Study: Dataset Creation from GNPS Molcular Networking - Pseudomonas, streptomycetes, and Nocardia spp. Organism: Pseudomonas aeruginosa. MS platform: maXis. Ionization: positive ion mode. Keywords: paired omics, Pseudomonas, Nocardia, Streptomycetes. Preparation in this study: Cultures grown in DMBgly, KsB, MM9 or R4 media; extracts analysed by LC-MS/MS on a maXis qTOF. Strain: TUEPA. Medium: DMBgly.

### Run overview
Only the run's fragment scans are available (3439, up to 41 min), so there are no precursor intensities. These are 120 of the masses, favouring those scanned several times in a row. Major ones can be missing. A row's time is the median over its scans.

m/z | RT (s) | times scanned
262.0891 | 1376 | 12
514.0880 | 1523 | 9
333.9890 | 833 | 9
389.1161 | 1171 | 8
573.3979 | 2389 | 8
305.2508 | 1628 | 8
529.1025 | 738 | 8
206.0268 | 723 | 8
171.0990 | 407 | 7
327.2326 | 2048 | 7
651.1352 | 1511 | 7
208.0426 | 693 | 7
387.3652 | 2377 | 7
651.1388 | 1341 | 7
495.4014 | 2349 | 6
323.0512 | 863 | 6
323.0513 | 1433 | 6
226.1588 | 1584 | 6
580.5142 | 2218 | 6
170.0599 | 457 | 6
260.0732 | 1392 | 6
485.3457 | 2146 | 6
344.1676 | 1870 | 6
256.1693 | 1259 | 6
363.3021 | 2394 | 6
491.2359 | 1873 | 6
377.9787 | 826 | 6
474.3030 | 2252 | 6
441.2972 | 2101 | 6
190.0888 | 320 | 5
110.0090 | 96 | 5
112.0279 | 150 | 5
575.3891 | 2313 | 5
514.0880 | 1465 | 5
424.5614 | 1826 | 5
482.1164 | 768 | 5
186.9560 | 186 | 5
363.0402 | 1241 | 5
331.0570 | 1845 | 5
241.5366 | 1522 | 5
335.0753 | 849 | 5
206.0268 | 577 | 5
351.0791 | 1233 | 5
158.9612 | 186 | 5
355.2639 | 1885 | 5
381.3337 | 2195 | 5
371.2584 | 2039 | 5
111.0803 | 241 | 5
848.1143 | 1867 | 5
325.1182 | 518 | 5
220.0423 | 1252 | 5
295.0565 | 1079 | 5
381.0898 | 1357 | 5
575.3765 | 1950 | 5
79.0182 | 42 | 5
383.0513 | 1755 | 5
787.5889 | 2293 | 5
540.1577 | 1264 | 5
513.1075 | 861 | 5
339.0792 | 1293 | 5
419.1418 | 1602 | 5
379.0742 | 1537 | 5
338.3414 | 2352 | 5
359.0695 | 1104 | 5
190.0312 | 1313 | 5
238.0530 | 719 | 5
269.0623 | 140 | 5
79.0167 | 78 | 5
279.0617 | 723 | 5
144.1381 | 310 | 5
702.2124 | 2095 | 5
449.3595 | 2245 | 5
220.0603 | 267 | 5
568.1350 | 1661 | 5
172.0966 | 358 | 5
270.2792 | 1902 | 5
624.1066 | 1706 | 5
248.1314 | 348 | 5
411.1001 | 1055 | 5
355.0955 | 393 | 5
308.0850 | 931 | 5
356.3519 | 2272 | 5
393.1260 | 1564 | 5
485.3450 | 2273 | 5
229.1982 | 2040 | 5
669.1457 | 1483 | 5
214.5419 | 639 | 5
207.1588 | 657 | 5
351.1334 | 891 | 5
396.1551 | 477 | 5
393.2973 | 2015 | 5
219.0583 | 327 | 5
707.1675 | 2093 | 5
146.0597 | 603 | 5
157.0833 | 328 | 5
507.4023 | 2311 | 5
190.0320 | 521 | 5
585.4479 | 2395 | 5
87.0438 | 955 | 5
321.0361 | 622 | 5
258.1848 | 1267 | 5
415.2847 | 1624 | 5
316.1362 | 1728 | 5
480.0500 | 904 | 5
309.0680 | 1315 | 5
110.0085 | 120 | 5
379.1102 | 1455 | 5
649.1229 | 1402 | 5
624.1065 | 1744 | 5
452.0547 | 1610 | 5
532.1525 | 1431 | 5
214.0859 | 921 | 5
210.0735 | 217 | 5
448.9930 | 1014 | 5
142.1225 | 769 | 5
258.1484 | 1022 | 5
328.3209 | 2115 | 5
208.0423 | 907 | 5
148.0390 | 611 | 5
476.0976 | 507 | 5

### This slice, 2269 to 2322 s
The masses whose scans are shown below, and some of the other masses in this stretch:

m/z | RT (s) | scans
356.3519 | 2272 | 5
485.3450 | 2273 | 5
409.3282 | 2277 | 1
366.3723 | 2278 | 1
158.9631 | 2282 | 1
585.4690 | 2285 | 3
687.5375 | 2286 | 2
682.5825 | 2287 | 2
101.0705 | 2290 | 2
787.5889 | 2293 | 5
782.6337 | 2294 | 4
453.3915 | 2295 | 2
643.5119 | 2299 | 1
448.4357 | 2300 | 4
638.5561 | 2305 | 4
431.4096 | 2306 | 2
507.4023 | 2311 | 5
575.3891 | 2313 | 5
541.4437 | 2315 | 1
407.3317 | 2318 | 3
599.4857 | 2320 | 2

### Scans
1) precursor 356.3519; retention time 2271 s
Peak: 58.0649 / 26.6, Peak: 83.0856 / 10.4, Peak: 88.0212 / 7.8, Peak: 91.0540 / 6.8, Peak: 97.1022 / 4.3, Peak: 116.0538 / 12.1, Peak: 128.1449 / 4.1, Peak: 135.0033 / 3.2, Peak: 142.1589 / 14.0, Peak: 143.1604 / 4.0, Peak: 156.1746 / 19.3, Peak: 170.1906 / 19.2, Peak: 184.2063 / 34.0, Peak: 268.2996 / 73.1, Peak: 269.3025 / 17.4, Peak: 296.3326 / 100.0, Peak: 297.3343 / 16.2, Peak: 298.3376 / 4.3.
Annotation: Ion C22H46NO2+, likely [M+H]+ of C22H45NO2; structure open.

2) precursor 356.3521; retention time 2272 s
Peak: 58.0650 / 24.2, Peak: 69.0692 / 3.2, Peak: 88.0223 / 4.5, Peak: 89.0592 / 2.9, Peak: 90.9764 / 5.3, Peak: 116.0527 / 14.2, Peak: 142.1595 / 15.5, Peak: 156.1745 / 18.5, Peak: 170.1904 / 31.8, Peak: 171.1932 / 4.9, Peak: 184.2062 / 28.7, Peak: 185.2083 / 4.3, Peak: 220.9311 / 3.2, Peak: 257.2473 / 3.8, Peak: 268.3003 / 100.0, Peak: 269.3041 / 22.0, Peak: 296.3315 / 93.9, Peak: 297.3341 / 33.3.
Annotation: Ion C22H46NO2+, likely [M+H]+ of C22H45NO2; structure open.

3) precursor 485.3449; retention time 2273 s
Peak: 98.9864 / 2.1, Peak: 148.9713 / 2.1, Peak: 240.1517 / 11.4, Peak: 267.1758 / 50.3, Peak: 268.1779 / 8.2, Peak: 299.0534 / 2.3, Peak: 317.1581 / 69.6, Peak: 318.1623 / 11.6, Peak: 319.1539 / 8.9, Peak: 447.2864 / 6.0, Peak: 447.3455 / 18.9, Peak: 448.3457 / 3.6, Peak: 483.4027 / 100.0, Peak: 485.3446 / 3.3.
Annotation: Tentative composition C26H54NaO2S2+.
Ranked candidates for C26H54O2S2 [M+Na]+: CCCCCCCCCCCCS(=O)CCS(=O)CCCCCCCCCCCC (in silico), p=17%; none of these, p=83%

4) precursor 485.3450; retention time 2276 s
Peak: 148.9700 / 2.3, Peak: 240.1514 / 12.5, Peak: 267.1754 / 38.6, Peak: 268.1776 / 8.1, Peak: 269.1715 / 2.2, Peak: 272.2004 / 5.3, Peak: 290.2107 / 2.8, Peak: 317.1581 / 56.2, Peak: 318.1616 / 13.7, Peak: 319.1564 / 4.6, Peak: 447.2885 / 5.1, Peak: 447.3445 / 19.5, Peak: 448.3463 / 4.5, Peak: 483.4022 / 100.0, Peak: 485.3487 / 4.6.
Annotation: Tentative composition C26H54NaO2S2+.

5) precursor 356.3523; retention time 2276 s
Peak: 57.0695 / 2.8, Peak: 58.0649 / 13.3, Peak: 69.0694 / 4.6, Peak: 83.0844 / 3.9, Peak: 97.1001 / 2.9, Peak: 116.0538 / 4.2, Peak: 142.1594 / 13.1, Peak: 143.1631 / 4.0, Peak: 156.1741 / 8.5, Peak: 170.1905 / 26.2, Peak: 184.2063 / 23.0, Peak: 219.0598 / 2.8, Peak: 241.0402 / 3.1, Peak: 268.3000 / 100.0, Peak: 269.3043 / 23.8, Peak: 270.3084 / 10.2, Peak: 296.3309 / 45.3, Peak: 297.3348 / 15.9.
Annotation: Ion C22H46NO2+, likely [M+H]+ of C22H45NO2; structure open.

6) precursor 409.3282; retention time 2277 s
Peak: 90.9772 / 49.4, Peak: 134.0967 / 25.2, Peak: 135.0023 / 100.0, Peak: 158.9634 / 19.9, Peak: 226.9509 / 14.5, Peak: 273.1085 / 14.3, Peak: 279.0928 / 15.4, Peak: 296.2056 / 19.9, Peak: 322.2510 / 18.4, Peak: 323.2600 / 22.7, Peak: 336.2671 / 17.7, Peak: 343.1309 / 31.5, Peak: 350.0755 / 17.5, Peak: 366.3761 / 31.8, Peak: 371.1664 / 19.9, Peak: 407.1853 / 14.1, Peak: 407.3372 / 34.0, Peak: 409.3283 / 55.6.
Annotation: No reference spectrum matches. No confident formula. Low-mass fragments fit 134.0967 C9H12N+.

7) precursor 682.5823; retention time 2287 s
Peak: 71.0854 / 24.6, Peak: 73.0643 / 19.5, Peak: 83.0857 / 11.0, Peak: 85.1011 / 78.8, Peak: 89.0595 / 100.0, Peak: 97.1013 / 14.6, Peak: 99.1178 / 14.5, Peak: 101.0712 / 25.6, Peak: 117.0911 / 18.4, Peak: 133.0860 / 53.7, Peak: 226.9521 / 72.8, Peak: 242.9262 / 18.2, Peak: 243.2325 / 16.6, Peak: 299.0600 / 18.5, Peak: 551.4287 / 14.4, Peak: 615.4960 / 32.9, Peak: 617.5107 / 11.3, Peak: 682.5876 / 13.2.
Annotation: Ion C37H80NO9+, likely [M+NH4]+ of C37H76O9; structure open. Class: Organooxygen compounds.
Ranked candidates for C37H76O9 [M+NH4]+: CCCCCCCCCCCCCOCCOCCOCCOCCOCCOCCOCCOCCOCCCCCCCC, p=20%; CCCCCCCCCCCCCCCCOCCOCCOCCOCCOCCOCCOCCOCCOCCCCC, p=18%; CCCCCCCCCCCCCCCOCCOCCOCCOCCOCCOCCOCCOCCOCCCCCC, p=5%; none of these, p=57%

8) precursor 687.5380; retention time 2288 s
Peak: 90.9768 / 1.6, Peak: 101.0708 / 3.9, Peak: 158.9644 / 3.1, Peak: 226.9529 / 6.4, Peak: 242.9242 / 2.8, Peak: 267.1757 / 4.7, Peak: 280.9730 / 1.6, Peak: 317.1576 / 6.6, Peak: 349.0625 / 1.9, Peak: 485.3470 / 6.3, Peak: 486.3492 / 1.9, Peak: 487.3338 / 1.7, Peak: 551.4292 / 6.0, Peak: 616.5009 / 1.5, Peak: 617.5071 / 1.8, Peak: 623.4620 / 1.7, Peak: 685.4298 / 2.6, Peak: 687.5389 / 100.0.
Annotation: Comes out with scan 7, and together they fit one molecule, C37H76O9, as [M+NH4]+ there and [M+Na]+ here. That would make the ion C37H76NaO9+.

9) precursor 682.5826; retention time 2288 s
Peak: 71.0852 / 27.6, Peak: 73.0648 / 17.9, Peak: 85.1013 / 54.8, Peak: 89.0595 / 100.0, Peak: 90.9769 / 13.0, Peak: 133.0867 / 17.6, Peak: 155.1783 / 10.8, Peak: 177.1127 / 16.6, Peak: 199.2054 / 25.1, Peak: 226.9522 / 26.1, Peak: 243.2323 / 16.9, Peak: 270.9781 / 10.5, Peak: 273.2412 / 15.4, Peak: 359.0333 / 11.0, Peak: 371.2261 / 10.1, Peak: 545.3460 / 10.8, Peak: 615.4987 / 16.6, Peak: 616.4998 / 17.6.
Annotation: Ion C37H80NO9+, likely [M+NH4]+ of C37H76O9; structure open. Class: Organooxygen compounds.
Ranked candidates for C37H76O9 [M+NH4]+: CCCCCCCCCCCOCCOCCOCCOCCOCCOCCOCCOCCOCCCCCCCCCC (in silico), p=12%; none of these, p=88%

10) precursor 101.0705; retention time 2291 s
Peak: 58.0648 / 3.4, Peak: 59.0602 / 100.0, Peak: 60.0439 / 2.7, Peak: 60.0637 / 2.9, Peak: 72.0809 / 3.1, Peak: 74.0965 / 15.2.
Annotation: Ion C4H9N2O+, likely [M+H]+ of C4H8N2O; structure open.
Ranked candidates for C4H8N2O [M+H]+: N-(1-aminoethylidene)acetamide, CC(=O)N=C(C)N, p=10%; N-(methyliminomethyl)acetamide, CN=CNC(C)=O, p=5%; none of these, p=85%

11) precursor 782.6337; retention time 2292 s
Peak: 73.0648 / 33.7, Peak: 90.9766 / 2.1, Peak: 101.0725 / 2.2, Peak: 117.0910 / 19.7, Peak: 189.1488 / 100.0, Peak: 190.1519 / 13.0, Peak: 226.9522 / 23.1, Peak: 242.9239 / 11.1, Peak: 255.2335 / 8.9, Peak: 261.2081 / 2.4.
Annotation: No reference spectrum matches. No confident formula. Low-mass fragments fit 117.0910 C6H13O2+, 73.0648 C4H9O+.

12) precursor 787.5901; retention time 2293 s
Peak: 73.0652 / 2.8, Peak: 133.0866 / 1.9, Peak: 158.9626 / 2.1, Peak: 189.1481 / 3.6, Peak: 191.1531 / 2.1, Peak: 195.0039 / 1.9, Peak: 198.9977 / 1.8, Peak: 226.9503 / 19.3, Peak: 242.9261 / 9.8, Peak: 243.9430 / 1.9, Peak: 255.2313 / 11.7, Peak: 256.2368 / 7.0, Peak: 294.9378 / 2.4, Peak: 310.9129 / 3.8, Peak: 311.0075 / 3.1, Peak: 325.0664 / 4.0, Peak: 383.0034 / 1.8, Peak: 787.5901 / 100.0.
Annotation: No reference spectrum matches. No confident formula. Low-mass fragments fit 133.0866 C6H13O3+, 73.0652 C4H9O+.

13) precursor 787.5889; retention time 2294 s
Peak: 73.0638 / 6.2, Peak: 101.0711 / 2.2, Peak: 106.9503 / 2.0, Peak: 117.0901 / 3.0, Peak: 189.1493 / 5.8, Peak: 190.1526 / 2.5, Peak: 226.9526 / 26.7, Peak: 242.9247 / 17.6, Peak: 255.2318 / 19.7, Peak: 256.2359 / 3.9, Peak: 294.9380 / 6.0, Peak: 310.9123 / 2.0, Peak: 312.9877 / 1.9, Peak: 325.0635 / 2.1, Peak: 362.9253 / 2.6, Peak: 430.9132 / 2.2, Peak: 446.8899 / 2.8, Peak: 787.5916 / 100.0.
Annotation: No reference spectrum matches. No confident formula. Low-mass fragments fit 101.0711 C4H9N2O+.

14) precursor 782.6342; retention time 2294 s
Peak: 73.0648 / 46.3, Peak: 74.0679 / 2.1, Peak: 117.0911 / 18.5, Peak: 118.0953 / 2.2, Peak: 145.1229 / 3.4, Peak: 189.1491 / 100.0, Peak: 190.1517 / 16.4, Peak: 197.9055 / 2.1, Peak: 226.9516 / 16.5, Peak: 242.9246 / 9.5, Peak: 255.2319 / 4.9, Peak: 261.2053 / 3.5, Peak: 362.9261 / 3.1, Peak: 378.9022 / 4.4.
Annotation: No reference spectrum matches. No confident formula. Low-mass fragments fit 117.0911 C6H13O2+, 73.0648 C4H9O+.

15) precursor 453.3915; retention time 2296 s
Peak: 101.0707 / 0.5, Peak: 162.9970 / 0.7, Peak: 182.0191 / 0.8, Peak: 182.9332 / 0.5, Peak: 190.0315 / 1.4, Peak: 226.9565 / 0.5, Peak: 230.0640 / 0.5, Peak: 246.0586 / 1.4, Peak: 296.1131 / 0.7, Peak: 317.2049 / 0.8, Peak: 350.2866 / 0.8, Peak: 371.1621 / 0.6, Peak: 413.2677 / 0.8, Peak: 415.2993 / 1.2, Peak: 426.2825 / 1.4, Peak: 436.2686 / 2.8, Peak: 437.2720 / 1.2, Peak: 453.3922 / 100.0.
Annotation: Tentative composition C26H54NaO4+. Another ion of the same compound would help confirm this.

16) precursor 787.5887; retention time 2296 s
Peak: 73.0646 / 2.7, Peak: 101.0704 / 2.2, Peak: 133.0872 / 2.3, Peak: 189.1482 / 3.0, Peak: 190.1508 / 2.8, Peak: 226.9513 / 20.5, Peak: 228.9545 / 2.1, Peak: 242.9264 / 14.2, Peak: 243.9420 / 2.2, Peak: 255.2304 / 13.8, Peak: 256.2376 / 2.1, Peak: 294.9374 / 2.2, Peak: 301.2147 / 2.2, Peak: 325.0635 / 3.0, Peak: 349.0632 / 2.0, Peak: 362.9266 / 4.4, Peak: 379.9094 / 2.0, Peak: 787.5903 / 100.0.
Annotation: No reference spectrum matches. No confident formula. Low-mass fragments fit 101.0704 C4H9N2O+, 73.0646 C4H9O+.

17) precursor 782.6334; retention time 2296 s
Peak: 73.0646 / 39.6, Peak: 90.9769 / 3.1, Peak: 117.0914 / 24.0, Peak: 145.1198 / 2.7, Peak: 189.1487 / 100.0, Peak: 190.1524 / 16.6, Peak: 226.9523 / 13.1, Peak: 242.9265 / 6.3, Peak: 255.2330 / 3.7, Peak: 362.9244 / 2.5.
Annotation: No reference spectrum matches. No confident formula. Low-mass fragments fit 117.0914 C6H13O2+, 73.0646 C4H9O+.

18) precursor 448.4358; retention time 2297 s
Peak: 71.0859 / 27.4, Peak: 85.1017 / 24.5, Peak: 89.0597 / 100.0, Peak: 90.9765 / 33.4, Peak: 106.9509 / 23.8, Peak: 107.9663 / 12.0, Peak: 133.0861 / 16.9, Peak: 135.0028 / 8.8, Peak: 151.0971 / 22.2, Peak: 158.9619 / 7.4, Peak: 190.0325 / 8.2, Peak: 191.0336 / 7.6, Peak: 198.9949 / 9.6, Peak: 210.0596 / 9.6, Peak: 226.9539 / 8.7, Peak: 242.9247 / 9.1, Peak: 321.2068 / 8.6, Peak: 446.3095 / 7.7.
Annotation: Ion C26H58NO4+, likely [M+NH4]+ of C26H54O4; structure open.
Ranked candidates for C26H54O4 [M+NH4]+: 2-[2-(2-icosoxyethoxy)ethoxy]ethanol, CCCCCCCCCCCCCCCCCCCCOCCOCCOCCO, p=38%; 1-[2-[2-(2-decoxyethoxy)ethoxy]ethoxy]decane, CCCCCCCCCCOCCOCCOCCOCCCCCCCCCC, p=13%; 1-[2-[2-(2-octoxyethoxy)ethoxy]ethoxy]dodecane, CCCCCCCCCCCCOCCOCCOCCOCCCCCCCC, p=4%; 1-[2-[2-(2-pentoxyethoxy)ethoxy]ethoxy]pentadecane, CCCCCCCCCCCCCCCOCCOCCOCCOCCCCC, p=4%; none of these, p=41%

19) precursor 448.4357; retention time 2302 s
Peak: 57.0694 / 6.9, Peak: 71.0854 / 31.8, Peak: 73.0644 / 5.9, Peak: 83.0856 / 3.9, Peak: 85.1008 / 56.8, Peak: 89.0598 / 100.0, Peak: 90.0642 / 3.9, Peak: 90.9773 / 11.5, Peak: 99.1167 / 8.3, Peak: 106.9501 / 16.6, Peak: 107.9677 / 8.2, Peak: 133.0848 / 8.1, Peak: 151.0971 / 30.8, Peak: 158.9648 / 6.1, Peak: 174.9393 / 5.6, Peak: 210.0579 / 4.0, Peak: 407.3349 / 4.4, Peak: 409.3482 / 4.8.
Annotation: Ion C26H58NO4+, likely [M+NH4]+ of C26H54O4; structure open. Class: Organooxygen compounds.
Ranked candidates for C26H54O4 [M+NH4]+: 2-[2-(2-icosoxyethoxy)ethoxy]ethanol, CCCCCCCCCCCCCCCCCCCCOCCOCCOCCO, p=49%; 1-[2-[2-(2-decoxyethoxy)ethoxy]ethoxy]decane, CCCCCCCCCCOCCOCCOCCOCCCCCCCCCC, p=7%; CC(C)CCCC(C)CCOCCOCCOCCOCCC(C)CCCC(C)C, p=5%; CC(C)CCCC(C)CCCC(C)CCCC(C)CCOCCOCCOCCO, p=5%; none of these, p=34%

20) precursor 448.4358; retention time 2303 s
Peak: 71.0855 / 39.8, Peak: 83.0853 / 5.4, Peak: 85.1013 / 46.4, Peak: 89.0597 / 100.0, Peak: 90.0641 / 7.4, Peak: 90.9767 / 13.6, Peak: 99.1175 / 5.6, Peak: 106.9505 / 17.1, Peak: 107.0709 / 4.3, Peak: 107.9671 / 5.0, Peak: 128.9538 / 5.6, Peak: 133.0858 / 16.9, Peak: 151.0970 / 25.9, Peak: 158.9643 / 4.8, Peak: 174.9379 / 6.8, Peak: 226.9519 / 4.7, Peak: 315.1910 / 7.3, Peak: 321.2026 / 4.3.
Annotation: Ion C26H58NO4+, likely [M+NH4]+ of C26H54O4; structure open. Class: Organooxygen compounds.
Ranked candidates for C26H54O4 [M+NH4]+: 2-[2-(2-icosoxyethoxy)ethoxy]ethanol, CCCCCCCCCCCCCCCCCCCCOCCOCCOCCO, p=49%; 1-[2-[2-(2-decoxyethoxy)ethoxy]ethoxy]decane, CCCCCCCCCCOCCOCCOCCOCCCCCCCCCC, p=7%; CC(C)CCCC(C)CCOCCOCCOCCOCCC(C)CCCC(C)C, p=5%; CC(C)CCCC(C)CCCC(C)CCCC(C)CCOCCOCCOCCO, p=5%; none of these, p=34%

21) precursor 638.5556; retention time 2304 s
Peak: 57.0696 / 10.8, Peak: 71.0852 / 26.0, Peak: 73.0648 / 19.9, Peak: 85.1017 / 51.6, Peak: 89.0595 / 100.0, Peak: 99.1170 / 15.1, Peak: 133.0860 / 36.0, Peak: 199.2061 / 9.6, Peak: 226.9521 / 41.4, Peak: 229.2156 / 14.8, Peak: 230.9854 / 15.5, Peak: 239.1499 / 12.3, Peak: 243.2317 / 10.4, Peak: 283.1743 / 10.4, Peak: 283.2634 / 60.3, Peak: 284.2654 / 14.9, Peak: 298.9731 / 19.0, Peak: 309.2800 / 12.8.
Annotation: Ion C35H76NO8+, likely [M+NH4]+ of C35H72O8; structure open. Class: Organooxygen compounds.

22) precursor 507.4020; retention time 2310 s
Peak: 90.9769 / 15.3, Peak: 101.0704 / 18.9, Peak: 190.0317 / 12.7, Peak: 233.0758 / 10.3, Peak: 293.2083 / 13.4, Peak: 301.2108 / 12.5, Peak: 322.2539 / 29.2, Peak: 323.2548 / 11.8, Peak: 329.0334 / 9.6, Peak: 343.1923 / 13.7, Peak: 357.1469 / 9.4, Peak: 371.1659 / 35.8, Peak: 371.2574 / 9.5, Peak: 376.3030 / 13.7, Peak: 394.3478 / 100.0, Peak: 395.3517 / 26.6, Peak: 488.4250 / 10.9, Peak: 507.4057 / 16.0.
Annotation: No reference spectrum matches. No confident formula.

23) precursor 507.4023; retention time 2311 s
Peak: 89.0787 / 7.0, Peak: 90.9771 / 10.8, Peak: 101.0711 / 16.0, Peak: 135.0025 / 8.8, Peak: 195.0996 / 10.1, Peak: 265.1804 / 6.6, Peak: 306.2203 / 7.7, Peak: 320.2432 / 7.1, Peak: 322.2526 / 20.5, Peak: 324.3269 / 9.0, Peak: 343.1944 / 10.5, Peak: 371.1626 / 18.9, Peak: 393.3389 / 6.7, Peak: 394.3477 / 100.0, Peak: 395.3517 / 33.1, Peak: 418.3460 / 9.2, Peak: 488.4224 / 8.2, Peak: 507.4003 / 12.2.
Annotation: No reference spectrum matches. No confident formula. Low-mass fragments fit 101.0711 C4H9N2O+.

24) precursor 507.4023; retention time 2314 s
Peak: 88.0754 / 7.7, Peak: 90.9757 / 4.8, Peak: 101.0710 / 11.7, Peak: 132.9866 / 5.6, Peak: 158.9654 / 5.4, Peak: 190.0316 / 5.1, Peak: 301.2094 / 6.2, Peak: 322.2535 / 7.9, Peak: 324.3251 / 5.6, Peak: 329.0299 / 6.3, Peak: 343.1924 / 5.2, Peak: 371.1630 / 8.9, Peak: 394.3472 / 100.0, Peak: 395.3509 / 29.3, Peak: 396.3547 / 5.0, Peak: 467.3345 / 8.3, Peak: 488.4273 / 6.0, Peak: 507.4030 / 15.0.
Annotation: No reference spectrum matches. No confident formula. Low-mass fragments fit 101.0710 C4H9N2O+, 88.0754 C4H10NO+.

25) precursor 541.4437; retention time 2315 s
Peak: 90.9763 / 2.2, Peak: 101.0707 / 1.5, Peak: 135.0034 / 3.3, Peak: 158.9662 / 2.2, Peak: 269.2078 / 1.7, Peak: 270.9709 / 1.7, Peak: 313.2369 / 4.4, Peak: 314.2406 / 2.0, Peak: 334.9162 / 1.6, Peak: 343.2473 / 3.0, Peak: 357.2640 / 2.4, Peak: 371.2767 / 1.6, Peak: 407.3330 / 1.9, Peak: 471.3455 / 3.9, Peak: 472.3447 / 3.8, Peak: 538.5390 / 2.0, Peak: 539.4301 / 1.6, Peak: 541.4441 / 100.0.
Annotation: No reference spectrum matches. No confident formula. Low-mass fragments fit 101.0707 C4H9N2O+.

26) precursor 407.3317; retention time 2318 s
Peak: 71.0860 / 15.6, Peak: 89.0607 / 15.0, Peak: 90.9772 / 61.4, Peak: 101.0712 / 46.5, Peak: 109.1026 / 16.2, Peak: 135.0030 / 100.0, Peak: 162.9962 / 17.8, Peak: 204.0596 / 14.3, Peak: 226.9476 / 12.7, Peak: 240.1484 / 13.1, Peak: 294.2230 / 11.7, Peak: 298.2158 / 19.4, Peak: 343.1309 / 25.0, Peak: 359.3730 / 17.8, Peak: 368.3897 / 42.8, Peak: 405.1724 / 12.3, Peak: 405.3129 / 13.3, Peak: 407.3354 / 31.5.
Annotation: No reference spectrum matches. No confident formula. Low-mass fragments fit 101.0712 C4H9N2O+, 71.0860 C5H11+.

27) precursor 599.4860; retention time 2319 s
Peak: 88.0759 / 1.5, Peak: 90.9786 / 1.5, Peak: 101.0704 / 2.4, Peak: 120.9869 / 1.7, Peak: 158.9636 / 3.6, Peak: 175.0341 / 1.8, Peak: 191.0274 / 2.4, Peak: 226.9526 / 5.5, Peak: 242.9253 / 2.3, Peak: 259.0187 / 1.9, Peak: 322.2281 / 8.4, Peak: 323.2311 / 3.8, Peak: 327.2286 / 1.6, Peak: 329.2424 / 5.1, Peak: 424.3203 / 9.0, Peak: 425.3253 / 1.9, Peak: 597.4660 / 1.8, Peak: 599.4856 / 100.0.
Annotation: Tentative composition C33H68NaO7+. Another ion of the same compound would help confirm this.

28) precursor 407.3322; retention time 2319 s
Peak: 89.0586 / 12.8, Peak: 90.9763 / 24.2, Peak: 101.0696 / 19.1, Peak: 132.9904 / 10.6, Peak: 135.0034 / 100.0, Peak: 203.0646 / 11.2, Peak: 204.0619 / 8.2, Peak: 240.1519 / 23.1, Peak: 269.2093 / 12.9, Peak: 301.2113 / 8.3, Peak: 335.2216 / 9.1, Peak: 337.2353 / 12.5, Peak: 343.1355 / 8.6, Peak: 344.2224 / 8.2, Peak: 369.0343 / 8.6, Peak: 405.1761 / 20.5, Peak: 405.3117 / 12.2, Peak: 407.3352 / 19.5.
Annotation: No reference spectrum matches. No confident formula.

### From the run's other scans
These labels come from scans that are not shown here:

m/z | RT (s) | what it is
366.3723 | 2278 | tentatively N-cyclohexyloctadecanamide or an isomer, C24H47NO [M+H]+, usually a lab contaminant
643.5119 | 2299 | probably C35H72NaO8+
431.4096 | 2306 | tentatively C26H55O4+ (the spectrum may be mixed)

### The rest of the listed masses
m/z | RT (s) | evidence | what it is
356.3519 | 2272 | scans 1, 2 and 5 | probably C22H45NO2 [M+H]+
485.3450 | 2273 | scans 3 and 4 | tentatively C26H54NaO2S2+
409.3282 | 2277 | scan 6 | no label
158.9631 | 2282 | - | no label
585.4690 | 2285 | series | probably an ethoxylated polymer, one of a series with steps of C2H4O
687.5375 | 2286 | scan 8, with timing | probably [M+Na]+ of the molecule that gives 682.5825 (C37H76O9)
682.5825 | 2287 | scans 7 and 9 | probably C37H76O9 [M+NH4]+
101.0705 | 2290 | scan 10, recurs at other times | probably C4H8N2O [M+H]+ (perhaps background, or a peak's tail)
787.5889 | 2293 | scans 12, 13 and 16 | no label
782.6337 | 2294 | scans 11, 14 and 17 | no label
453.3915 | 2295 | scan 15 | tentatively C26H54NaO4+, in a PEG-type series, so probably a contaminant
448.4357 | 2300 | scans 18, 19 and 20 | probably C26H54O4 [M+NH4]+, in a PEG-type series, so probably a contaminant
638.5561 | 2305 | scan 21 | probably C35H72O8 [M+NH4]+
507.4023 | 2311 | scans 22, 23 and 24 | no label
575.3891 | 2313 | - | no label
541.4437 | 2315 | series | probably an ethoxylated polymer, one of a series with steps of C2H4O
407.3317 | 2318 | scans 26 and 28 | no label
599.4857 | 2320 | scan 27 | tentatively C33H68NaO7+

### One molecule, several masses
- At 2287 s, 2 masses probably come from one molecule, C37H76O9: 682.5825 [M+NH4]+ and 687.5375 [M+Na]+.